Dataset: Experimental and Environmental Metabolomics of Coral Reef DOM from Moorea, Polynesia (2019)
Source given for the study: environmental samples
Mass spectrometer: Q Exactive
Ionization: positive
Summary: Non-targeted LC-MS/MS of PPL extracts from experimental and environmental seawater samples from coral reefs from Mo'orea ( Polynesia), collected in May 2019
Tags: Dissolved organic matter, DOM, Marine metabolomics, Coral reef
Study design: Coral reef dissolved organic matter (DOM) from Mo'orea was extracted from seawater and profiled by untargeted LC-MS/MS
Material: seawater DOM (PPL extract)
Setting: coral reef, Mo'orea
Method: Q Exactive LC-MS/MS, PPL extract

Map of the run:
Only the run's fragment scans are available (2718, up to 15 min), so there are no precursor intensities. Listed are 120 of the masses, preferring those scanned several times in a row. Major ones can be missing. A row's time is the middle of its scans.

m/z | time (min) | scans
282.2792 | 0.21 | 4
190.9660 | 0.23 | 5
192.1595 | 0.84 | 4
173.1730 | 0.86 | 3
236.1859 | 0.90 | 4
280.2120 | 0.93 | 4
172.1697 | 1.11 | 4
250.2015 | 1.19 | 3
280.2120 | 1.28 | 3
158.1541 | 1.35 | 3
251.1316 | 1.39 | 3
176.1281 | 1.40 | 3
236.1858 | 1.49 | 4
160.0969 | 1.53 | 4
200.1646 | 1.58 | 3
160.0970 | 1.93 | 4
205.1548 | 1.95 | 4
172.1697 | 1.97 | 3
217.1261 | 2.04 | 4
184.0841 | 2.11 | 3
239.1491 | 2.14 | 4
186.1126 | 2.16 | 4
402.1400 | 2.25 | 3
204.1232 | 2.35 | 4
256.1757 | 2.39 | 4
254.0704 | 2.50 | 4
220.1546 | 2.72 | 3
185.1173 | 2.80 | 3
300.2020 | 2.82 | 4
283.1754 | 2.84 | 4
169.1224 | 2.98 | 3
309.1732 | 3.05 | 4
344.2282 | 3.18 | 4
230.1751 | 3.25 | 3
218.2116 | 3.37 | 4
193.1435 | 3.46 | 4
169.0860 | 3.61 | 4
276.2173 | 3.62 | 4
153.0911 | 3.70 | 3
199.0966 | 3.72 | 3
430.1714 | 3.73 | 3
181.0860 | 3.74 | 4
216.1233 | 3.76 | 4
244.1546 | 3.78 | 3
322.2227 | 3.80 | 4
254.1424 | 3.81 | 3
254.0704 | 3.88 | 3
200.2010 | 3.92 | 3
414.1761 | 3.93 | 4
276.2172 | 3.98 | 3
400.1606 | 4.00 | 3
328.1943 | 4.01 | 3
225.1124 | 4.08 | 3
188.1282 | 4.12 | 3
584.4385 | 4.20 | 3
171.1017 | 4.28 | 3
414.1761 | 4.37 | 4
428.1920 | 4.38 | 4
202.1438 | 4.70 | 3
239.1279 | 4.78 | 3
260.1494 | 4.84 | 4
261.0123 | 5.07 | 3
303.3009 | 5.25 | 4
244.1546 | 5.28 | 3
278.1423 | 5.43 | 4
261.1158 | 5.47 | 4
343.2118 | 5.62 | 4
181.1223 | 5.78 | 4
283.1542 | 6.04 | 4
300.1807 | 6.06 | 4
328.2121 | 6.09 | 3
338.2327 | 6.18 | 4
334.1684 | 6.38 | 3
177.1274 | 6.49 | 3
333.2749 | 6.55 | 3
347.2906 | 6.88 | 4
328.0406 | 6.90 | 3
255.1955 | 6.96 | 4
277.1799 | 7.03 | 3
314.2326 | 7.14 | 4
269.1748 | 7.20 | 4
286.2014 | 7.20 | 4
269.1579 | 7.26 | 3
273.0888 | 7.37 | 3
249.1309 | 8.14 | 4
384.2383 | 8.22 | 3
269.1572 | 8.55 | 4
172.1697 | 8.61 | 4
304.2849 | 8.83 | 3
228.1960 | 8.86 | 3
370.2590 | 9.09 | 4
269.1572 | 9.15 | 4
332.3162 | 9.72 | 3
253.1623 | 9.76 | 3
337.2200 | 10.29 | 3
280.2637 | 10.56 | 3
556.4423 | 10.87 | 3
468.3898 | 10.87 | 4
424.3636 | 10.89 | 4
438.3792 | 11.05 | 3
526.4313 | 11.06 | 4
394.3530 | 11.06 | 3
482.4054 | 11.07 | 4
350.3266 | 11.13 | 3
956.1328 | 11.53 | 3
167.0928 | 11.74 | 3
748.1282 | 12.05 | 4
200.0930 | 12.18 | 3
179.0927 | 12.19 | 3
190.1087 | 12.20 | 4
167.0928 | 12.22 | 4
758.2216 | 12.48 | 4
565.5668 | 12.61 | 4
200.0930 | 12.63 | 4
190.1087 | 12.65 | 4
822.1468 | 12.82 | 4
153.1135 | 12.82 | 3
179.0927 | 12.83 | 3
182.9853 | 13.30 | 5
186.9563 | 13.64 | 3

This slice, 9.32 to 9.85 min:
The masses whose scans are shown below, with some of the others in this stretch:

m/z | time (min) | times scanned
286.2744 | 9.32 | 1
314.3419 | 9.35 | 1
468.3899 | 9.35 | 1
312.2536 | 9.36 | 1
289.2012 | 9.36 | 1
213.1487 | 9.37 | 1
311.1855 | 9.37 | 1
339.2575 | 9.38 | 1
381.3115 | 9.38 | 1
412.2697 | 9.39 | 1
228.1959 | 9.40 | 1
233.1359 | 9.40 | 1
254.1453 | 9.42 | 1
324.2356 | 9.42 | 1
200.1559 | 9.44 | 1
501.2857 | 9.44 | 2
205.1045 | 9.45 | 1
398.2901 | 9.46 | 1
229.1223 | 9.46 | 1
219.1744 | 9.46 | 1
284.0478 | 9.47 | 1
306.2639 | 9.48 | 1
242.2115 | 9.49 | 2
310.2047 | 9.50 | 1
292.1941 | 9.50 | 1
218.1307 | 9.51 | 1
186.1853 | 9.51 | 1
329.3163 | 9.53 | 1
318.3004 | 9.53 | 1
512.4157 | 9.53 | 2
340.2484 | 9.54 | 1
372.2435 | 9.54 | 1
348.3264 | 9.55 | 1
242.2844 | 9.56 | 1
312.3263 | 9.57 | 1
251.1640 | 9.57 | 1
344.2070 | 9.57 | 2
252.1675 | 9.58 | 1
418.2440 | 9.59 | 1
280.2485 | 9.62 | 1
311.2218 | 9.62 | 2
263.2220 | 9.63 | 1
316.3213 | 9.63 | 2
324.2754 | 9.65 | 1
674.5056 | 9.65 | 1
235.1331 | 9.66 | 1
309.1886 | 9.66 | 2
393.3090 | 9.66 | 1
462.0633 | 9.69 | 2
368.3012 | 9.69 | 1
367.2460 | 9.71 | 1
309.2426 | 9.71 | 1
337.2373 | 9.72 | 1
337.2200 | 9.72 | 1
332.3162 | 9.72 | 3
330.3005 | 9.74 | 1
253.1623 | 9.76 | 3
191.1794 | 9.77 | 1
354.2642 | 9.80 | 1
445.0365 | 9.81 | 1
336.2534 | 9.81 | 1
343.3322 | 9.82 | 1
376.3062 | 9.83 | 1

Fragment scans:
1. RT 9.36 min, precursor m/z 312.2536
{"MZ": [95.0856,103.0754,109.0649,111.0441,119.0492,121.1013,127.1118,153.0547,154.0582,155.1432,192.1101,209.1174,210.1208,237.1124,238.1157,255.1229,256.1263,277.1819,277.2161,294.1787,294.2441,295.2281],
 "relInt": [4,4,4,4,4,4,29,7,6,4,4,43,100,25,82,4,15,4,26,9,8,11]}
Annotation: Ion C18H34NO3+, likely [M+NH4]+ of C18H30O3; structure open. Much of the strong signal is not assigned to this ion.

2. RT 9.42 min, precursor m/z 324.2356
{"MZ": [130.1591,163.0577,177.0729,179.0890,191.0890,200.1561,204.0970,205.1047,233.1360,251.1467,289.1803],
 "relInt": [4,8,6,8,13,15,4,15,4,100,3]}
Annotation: Tentative composition C19H34NOS+.
Peak formulas, by exact mass: 251.1467 C15H23OS+ loss of C4H11N | 179.0890 C11H15S+ | 177.0729 C11H13S+ | 163.0577 C10H11S+

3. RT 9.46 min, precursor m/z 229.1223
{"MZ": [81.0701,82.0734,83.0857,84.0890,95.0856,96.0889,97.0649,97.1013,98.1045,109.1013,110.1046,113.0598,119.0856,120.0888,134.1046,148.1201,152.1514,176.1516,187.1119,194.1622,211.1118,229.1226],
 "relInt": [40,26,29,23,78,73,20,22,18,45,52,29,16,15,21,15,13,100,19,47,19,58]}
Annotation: Ion C15H17O2+, likely [M+H]+ of C15H16O2; structure open.

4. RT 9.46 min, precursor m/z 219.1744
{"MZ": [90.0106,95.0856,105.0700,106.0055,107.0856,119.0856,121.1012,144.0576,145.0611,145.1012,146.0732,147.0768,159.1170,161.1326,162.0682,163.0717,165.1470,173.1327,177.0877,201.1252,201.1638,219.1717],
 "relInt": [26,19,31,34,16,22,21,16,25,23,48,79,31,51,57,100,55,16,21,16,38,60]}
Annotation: Ion formula C15H23O+; adduct and structure open.

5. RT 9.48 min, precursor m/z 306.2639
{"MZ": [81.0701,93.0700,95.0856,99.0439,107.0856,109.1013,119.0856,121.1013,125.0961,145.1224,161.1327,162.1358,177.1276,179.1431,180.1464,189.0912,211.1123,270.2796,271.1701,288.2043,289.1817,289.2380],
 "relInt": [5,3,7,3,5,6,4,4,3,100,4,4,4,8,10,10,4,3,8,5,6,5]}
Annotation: Tentative composition C16H36NO4+. This scan alone may not settle the call.
Peak formulas, by exact mass: 289.2380 C16H33O4+ loss of NH3 | 145.1224 C8H17O2+ | 119.0856 C9H11+ | 109.1013 C8H13+ | 107.0856 C8H11+ | 95.0856 C7H11+ | 81.0701 C6H9+

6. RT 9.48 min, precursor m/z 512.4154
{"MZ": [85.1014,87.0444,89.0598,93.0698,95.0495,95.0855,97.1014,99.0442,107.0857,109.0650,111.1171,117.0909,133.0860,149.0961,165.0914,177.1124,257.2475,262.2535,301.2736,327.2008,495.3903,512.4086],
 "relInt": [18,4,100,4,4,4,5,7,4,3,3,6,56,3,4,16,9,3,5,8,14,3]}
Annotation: Tentatively Dodecylheptaglycol, CCCCCCCCCCCCOCCOCCOCCOCCOCCOCCOCCO or a related isomer (C26H54O8, [M+NH4]+).
Peak formulas, by exact mass: 495.3903 C26H55O8+ loss of NH3 | 327.2008 C14H31O8+ | 257.2475 C16H33O2+ | 177.1124 C8H17O4+ | 133.0860 C6H13O3+ | 117.0909 C6H13O2+ | 99.0442 C5H7O2+ | 97.1014 C7H13+ | 89.0598 C4H9O2+ | 85.1014 C6H13+

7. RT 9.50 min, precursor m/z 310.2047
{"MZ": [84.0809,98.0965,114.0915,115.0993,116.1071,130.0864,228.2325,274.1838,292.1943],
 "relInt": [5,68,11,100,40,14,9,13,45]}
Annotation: Ion C14H32NO4S+, likely [M+H]+ of C14H31NO4S; structure open.
Peak formulas, by exact mass: 292.1943 C14H30NO3S+ loss of H2O | 274.1838 C14H28NO2S+ loss of 2 H2O | 228.2325 C14H30NO+ loss of H2O3S | 130.0864 C6H12NO2+ | 116.1071 C6H14NO+ | 114.0915 C6H12NO+ | 98.0965 C6H12N+ | 84.0809 C5H10N+

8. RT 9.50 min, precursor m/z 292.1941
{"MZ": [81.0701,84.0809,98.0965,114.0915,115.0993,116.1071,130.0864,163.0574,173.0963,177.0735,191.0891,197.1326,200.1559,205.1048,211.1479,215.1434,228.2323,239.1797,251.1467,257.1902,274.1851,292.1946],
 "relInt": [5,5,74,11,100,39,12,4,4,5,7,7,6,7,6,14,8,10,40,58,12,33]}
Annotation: Appears at about the same time as scan 7, and together they fit one molecule, C14H31NO4S, as [M+H]+ there and [M+H-H2O]+ here. Going by this scan only: Tentatively 2,6-dimethyl-4-octylsulfonylmorpholine, CCCCCCCCS(=O)(=O)N1CC(C)OC(C)C1 or a related isomer (C14H29NO3S, [M+H]+).
Peak formulas, by exact mass: 292.1946 C14H30NO3S+ precursor | 228.2323 C14H30NO+ loss of O2S | 130.0864 C6H12NO2+ | 116.1071 C6H14NO+ | 114.0915 C6H12NO+ | 98.0965 C6H12N+ | 84.0809 C5H10N+ | 81.0701 C6H9+
Ranked candidates for C14H29NO3S [M+H]+: 2,6-dimethyl-4-octylsulfonylmorpholine, CCCCCCCCS(=O)(=O)N1CC(C)OC(C)C1 (35%) | other (65%)

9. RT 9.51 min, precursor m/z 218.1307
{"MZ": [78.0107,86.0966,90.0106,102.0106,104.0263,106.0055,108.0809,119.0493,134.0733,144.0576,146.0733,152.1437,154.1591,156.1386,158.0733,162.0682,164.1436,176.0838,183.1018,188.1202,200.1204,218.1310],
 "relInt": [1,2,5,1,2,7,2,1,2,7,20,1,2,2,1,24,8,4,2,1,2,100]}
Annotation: Ion C11H21ClNO+, likely [M+H]+ of C11H20ClNO; structure open.
Peak formulas, by exact mass: 218.1310 C11H21ClNO+ precursor | 200.1204 C11H19ClN+ loss of H2O | 188.1202 C10H19ClN+ loss of CH2O | 176.0838 C8H15ClNO+ loss of C3H6 | 164.1436 C11H18N+ | 162.0682 C7H13ClNO+ loss of C4H8 | 156.1386 C9H18NO+ loss of C2H3Cl | 154.1591 C10H20N+ loss of CHClO | 152.1437 C10H18N+ loss of CH3ClO | 146.0733 C7H13ClN+ loss of C4H8O | 144.0576 C7H11ClN+ loss of C4H10O | 134.0733 C6H13ClN+ loss of C5H8O | 108.0809 C7H10N+ | 106.0055 C3H5ClNO+ | 104.0263 C4H7ClN+ | 102.0106 C4H5ClN+ | 90.0106 C3H5ClN+ | 86.0966 C5H12N+ | 78.0107 C2H5ClN+
Ranked candidates for C11H20ClNO [M+H]+: CCCCN(C=C(Cl)C=O)CCCC (in silico) (17%) | other (83%)

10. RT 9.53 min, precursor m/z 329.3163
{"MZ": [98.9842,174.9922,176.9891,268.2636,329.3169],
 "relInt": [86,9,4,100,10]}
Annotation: Tentatively N,N-dimethyl-3-(tetradecanoylamino)propan-1-amine oxide, CCCCCCCCCCCCCC(=O)NCCC[N+](C)(C)[O-] or a related isomer (C19H40N2O2, [M+H]+).
Peak formulas, by exact mass: 329.3169 C19H41N2O2+ precursor | 268.2636 C17H34NO+ loss of C2H7NO

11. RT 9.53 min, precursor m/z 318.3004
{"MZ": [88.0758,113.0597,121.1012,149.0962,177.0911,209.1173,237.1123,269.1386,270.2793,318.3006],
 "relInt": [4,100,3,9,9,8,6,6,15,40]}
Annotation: Tentative composition C18H40NO3+.
Peak formulas, by exact mass: 318.3006 C18H40NO3+ precursor | 270.2793 C17H36NO+ loss of CH4O2 | 113.0597 C6H9O2+

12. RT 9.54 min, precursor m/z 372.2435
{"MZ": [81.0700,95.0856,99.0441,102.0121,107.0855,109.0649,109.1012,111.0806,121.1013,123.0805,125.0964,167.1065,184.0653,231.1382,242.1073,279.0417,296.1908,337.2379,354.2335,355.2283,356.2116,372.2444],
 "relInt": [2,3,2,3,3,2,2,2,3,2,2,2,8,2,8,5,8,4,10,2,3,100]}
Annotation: Mass differences fit H2O to 354.2335. By mass alone: 125.0964 C8H13O+, 111.0806 C7H11O+, 109.1012 C8H13+, 109.0649 C7H9O+, 107.0855 C8H11+, 99.0441 C5H7O2+, 95.0856 C7H11+, 81.0700 C6H9+. No formula scored well. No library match.

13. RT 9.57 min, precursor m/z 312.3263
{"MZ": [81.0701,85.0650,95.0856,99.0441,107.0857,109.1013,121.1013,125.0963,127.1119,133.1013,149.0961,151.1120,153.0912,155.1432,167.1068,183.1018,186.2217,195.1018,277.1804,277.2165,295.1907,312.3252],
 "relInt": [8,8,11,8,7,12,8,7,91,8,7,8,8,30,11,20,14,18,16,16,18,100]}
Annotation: Tentative composition C20H42NO+. May be an in-source fragment.
Peak formulas, by exact mass: 312.3252 C20H42NO+ precursor | 186.2217 C12H28N+ | 155.1432 C10H19O+ | 127.1119 C8H15O+ | 125.0963 C8H13O+ | 109.1013 C8H13+ | 107.0857 C8H11+ | 95.0856 C7H11+ | 85.0650 C5H9O+ | 81.0701 C6H9+

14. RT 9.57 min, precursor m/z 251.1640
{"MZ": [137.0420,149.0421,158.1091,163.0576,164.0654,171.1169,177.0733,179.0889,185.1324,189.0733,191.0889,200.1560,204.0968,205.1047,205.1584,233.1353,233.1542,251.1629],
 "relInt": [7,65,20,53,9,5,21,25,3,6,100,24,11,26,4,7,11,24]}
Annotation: Tentative composition C15H23O3+. This scan alone may not settle the call. Much of the strong signal is not assigned to this ion.

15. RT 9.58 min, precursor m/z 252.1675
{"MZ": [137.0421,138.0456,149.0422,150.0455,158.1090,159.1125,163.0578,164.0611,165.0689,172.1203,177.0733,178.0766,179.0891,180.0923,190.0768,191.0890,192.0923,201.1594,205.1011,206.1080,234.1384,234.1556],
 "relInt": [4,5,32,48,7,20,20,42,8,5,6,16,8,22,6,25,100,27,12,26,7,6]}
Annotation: Tentative composition C15H23O3+. The selected precursor is its M+1 isotope peak.

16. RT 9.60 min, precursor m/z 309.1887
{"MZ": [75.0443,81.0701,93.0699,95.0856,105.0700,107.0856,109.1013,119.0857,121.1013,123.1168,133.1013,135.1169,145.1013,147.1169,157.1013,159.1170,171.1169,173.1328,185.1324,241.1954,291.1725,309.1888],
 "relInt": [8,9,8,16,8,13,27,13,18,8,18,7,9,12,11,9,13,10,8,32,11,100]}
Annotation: By mass alone: 173.1328 C13H17+, 159.1170 C12H15+, 147.1169 C11H15+, 145.1013 C11H13+, 135.1169 C10H15+, 133.1013 C10H13+, 123.1168 C9H15+, 119.0857 C9H11+, 109.1013 C8H13+, 107.0856 C8H11+, 105.0700 C8H9+, 95.0856 C7H11+, 93.0699 C7H9+, 81.0701 C6H9+, 75.0443 C3H7O2+. Candidate ion formulas, none certain: C18H29O2S+, score 0.33. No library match.

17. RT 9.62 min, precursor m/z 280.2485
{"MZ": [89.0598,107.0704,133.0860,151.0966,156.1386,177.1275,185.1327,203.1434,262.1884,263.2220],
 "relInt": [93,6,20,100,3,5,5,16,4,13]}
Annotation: Tentatively 2-[2-(2-octoxyethoxy)ethoxy]ethanol, CCCCCCCCOCCOCCOCCO or a related isomer (C14H30O4, [M+NH4]+).
Peak formulas, by exact mass: 263.2220 C14H31O4+ loss of NH3 | 151.0966 C6H15O4+ | 107.0704 C4H11O3+
Ranked candidates for C14H30O4 [M+NH4]+: 2-[2-(2-octoxyethoxy)ethoxy]ethanol, CCCCCCCCOCCOCCOCCO (43%) | other (57%)

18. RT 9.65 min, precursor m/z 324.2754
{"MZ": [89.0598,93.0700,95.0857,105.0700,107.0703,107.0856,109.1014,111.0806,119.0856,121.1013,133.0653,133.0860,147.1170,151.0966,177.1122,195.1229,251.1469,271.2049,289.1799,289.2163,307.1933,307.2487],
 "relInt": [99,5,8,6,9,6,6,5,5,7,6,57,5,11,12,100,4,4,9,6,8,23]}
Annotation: Mass differences fit NH3 to 307.2487. By mass alone: 151.0966 C6H15O4+, 109.1014 C8H13+, 107.0856 C8H11+, 107.0703 C4H11O3+, 105.0700 C8H9+, 95.0857 C7H11+, 89.0598 C4H9O2+. No formula scored well. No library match.

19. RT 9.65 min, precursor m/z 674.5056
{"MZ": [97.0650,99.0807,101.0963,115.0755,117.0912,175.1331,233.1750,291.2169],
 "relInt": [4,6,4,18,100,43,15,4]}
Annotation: [M+NH4]+ of C33H68O12, probably PPG (11), CC(O)COC(C)COC(C)COC(C)COC(C)COC(C)COC(C)COC(C)COC(C)COC(C)COC(C)CO.
Peak formulas, by exact mass: 291.2169 C15H31O5+ | 233.1750 C12H25O4+ | 175.1331 C9H19O3+ | 117.0912 C6H13O2+ | 115.0755 C6H11O2+ | 99.0807 C6H11O+ | 97.0650 C6H9O+
Ranked candidates for C33H68O12 [M+NH4]+: PPG (11), CC(O)COC(C)COC(C)COC(C)COC(C)COC(C)COC(C)COC(C)COC(C)COC(C)COC(C)CO (71%) | other (29%)

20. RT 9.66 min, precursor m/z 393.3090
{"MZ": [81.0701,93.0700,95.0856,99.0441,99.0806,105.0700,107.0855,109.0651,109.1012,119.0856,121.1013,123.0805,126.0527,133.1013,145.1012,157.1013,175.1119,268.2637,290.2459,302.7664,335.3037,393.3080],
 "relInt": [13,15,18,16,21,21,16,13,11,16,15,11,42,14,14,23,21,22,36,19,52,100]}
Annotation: Tentatively Myristamidopropyl betaine, CCCCCCCCCCCCCC(=O)NCCC[N+](C)(C)CC(=O)[O-] or a related isomer (C21H42N2O3, [M+Na]+). Likely class: Carboxylic acids and derivatives.
Peak formulas, by exact mass: 393.3080 C21H42N2NaO3+ precursor | 335.3037 C19H40N2NaO+ loss of C2H2O2 | 290.2459 C17H33NNaO+ | 268.2637 C17H34NO+ | 175.1119 C12H15O+ | 157.1013 C12H13+ | 145.1012 C11H13+ | 133.1013 C10H13+ | 126.0527 C4H9NNaO2+ | 119.0856 C9H11+ | 109.1012 C8H13+ | 109.0651 C7H9O+ | 107.0855 C8H11+ | 105.0700 C8H9+ | 99.0806 C6H11O+ | 99.0441 C5H7O2+ | 95.0856 C7H11+ | 93.0700 C7H9+ | 81.0701 C6H9+

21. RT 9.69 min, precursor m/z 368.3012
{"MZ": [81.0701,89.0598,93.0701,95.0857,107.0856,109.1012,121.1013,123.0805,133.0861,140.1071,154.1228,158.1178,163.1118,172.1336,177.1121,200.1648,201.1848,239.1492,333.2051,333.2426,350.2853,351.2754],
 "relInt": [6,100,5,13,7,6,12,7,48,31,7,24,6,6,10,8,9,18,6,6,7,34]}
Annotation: Ion formula C18H42NO6+; adduct and structure open.
Peak formulas, by exact mass: 351.2754 C18H39O6+ loss of NH3 | 239.1492 C10H23O6+ | 201.1848 C12H25O2+ | 200.1648 C11H22NO2+ | 177.1121 C8H17O4+ | 172.1336 C9H18NO2+ | 163.1118 C11H15O+ | 158.1178 C8H16NO2+ | 154.1228 C9H16NO+ | 133.0861 C6H13O3+ | 109.1012 C8H13+ | 107.0856 C8H11+ | 95.0857 C7H11+ | 93.0701 C7H9+ | 89.0598 C4H9O2+ | 81.0701 C6H9+

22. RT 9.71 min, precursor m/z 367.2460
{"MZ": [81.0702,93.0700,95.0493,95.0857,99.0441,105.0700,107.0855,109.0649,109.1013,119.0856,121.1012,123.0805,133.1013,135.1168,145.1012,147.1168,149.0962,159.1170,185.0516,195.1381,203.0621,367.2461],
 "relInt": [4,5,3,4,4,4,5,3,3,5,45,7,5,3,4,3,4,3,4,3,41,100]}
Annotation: Ion C19H36NaO5+, likely [M+Na]+ of C19H36O5; structure open. Another ion of the same compound would help confirm this.
Peak formulas, by exact mass: 367.2461 C19H36NaO5+ precursor | 195.1381 C12H19O2+ | 159.1170 C12H15+ | 149.0962 C10H13O+ | 147.1168 C11H15+ | 145.1012 C11H13+ | 135.1168 C10H15+ | 133.1013 C10H13+ | 119.0856 C9H11+ | 109.1013 C8H13+ | 109.0649 C7H9O+ | 107.0855 C8H11+ | 105.0700 C8H9+ | 99.0441 C5H7O2+ | 95.0857 C7H11+ | 95.0493 C6H7O+ | 93.0700 C7H9+ | 81.0702 C6H9+

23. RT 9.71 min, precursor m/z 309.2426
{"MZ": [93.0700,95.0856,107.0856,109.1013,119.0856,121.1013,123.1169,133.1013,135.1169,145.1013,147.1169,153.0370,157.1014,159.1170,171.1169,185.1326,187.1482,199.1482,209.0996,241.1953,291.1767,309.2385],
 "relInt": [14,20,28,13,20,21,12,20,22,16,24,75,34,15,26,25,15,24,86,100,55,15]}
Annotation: Ion C19H33O3+, likely [M+H]+ of C19H32O3; structure open.
Peak formulas, by exact mass: 241.1953 C18H25+ | 159.1170 C12H15+ | 157.1014 C12H13+ | 147.1169 C11H15+ | 145.1013 C11H13+ | 135.1169 C10H15+ | 133.1013 C10H13+ | 123.1169 C9H15+ | 119.0856 C9H11+ | 109.1013 C8H13+ | 107.0856 C8H11+ | 95.0856 C7H11+ | 93.0700 C7H9+

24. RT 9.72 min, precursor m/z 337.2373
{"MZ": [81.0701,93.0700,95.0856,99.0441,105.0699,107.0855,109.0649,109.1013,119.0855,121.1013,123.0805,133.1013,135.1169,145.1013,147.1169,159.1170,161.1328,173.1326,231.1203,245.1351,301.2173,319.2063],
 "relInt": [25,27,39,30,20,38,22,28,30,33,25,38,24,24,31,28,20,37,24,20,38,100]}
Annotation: Mass differences fit 2 H2O to 301.2173. By mass alone: 173.1326 C13H17+, 161.1328 C12H17+, 159.1170 C12H15+, 147.1169 C11H15+, 145.1013 C11H13+, 135.1169 C10H15+, 133.1013 C10H13+, 119.0855 C9H11+, 109.1013 C8H13+, 109.0649 C7H9O+, 107.0855 C8H11+, 105.0699 C8H9+, 99.0441 C5H7O2+, 95.0856 C7H11+, 93.0700 C7H9+, 81.0701 C6H9+. No formula scored well. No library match.

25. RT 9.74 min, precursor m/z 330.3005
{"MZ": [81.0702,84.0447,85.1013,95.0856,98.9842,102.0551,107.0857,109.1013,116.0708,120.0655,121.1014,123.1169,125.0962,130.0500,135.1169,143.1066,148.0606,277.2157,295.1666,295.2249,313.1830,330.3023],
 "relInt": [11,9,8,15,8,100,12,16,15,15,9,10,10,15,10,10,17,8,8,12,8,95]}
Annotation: Tentatively CCCCCCCCCCCCCCCNC(C(=O)O)C(C)O or a related isomer (C19H39NO3, [M+H]+). This scan alone may not settle the call.
Peak formulas, by exact mass: 330.3023 C19H40NO3+ precursor | 143.1066 C8H15O2+ | 135.1169 C10H15+ | 125.0962 C8H13O+ | 123.1169 C9H15+ | 120.0655 C4H10NO3+ | 116.0708 C5H10NO2+ | 109.1013 C8H13+ | 107.0857 C8H11+ | 102.0551 C4H8NO2+ | 95.0856 C7H11+ | 85.1013 C6H13+ | 84.0447 C4H6NO+ | 81.0702 C6H9+
Ranked candidates for C19H39NO3 [M+H]+: CCCCCCCCCCCCCCCNC(C(=O)O)C(C)O (35%) | other (65%)

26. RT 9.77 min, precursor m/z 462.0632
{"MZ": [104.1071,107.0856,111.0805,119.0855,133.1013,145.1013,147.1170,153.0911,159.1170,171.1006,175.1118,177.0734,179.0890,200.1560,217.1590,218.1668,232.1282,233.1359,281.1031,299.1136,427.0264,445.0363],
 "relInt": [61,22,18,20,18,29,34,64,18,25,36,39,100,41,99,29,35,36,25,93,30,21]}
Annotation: Mass differences fit NH3 to 445.0363, H2O + NH3 to 427.0264. By mass alone: 159.1170 C12H15+, 147.1170 C11H15+, 145.1013 C11H13+, 133.1013 C10H13+, 119.0855 C9H11+, 111.0805 C7H11O+, 107.0856 C8H11+, 104.1071 C5H14NO+. No formula scored well. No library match.

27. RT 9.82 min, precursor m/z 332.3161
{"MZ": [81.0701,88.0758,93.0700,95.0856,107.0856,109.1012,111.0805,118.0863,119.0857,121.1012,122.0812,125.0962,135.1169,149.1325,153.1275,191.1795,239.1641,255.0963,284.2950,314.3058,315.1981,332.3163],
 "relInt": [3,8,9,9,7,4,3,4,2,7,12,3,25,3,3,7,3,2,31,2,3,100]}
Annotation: Tentative composition C19H42NO3+. This scan alone may not settle the call.
Peak formulas, by exact mass: 332.3163 C19H42NO3+ precursor | 314.3058 C19H40NO2+ loss of H2O | 284.2950 C18H38NO+ loss of CH4O2 | 153.1275 C10H17O+ | 149.1325 C11H17+ | 135.1169 C10H15+ | 125.0962 C8H13O+ | 122.0812 C4H12NO3+ | 119.0857 C9H11+ | 118.0863 C5H12NO2+ | 111.0805 C7H11O+ | 109.1012 C8H13+ | 107.0856 C8H11+ | 95.0856 C7H11+ | 93.0700 C7H9+ | 88.0758 C4H10NO+ | 81.0701 C6H9+

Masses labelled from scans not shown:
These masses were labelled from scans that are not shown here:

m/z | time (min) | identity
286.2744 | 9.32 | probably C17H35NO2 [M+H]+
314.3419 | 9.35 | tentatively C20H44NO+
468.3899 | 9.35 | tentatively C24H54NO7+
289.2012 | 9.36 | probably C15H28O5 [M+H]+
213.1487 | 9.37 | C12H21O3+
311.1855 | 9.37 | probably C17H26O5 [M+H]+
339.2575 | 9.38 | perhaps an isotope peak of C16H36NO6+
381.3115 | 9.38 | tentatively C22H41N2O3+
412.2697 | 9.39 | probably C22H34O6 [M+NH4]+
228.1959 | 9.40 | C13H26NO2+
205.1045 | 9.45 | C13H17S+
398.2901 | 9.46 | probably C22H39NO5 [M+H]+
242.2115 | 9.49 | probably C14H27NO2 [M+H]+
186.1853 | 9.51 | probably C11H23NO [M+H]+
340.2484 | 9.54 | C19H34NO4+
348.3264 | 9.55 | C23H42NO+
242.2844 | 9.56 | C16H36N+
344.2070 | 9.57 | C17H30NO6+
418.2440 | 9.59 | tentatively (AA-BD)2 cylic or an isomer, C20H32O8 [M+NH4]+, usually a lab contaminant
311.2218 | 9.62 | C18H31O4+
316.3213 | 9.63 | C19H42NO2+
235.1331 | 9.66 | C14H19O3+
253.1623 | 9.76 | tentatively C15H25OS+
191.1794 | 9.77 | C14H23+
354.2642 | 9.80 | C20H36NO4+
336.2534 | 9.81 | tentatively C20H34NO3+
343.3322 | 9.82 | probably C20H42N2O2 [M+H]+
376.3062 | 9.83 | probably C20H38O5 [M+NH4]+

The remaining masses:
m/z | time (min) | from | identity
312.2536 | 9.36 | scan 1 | probably C18H30O3 [M+NH4]+ (the spectrum may be mixed)
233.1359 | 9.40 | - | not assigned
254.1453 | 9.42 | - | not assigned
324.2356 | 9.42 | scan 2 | tentatively C19H34NOS+
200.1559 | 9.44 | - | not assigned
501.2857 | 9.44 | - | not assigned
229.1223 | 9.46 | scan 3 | probably C15H16O2 [M+H]+
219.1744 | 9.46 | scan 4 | probably C15H23O+
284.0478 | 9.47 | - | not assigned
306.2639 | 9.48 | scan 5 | tentatively C16H36NO4+
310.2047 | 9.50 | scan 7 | probably C14H31NO4S [M+H]+
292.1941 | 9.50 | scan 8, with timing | tentatively 2,6-dimethyl-4-octylsulfonylmorpholine or an isomer, C14H29NO3S [M+H]+, though it may just be [M+H-H2O]+ of the molecule that gives 310.2047 (C14H31NO4S)
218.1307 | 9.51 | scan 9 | probably C11H20ClNO [M+H]+
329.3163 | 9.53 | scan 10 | tentatively N,N-dimethyl-3-(tetradecanoylamino)propan-1-amine oxide or an isomer, C19H40N2O2 [M+H]+, usually a lab contaminant
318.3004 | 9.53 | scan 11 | tentatively C18H40NO3+
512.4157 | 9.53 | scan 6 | tentatively Dodecylheptaglycol or an isomer, C26H54O8 [M+NH4]+, usually a lab contaminant
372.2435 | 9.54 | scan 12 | not assigned
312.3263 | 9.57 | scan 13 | tentatively C20H42NO+
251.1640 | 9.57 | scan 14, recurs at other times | tentatively C15H23O3+ (the spectrum may be mixed) (perhaps background, or a peak's tail)
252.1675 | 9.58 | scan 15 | perhaps an isotope peak of C15H23O3+
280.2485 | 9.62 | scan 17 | tentatively 2-[2-(2-octoxyethoxy)ethoxy]ethanol or an isomer, C14H30O4 [M+NH4]+, usually a lab contaminant
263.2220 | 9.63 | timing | probably [M+H]+ of the molecule that gives 280.2485 (tentatively 2-[2-(2-octoxyethoxy)ethoxy]ethanol or an isomer), usually a lab contaminant
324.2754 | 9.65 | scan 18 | not assigned
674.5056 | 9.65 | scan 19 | likely PPG (11), C33H68O12 [M+NH4]+, usually a lab contaminant
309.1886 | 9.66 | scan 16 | not assigned
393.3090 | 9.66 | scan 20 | tentatively Myristamidopropyl betaine or an isomer, C21H42N2O3 [M+Na]+, usually a lab contaminant
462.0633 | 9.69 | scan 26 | not assigned
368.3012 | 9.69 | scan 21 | C18H42NO6+
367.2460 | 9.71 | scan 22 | probably C19H36O5 [M+Na]+
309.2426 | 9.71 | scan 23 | probably C19H32O3 [M+H]+
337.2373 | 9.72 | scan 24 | not assigned
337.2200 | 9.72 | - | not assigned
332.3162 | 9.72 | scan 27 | tentatively C19H42NO3+
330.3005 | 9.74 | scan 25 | tentatively CCCCCCCCCCCCCCCNC(C(=O)O)C(C)O or an isomer, C19H39NO3 [M+H]+
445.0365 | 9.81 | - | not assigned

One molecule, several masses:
- At 9.62 min, 2 masses probably come from one molecule, tentatively 2-[2-(2-octoxyethoxy)ethoxy]ethanol or an isomer (C14H30O4), usually a lab contaminant: 280.2485 [M+NH4]+ and 263.2220 [M+H]+.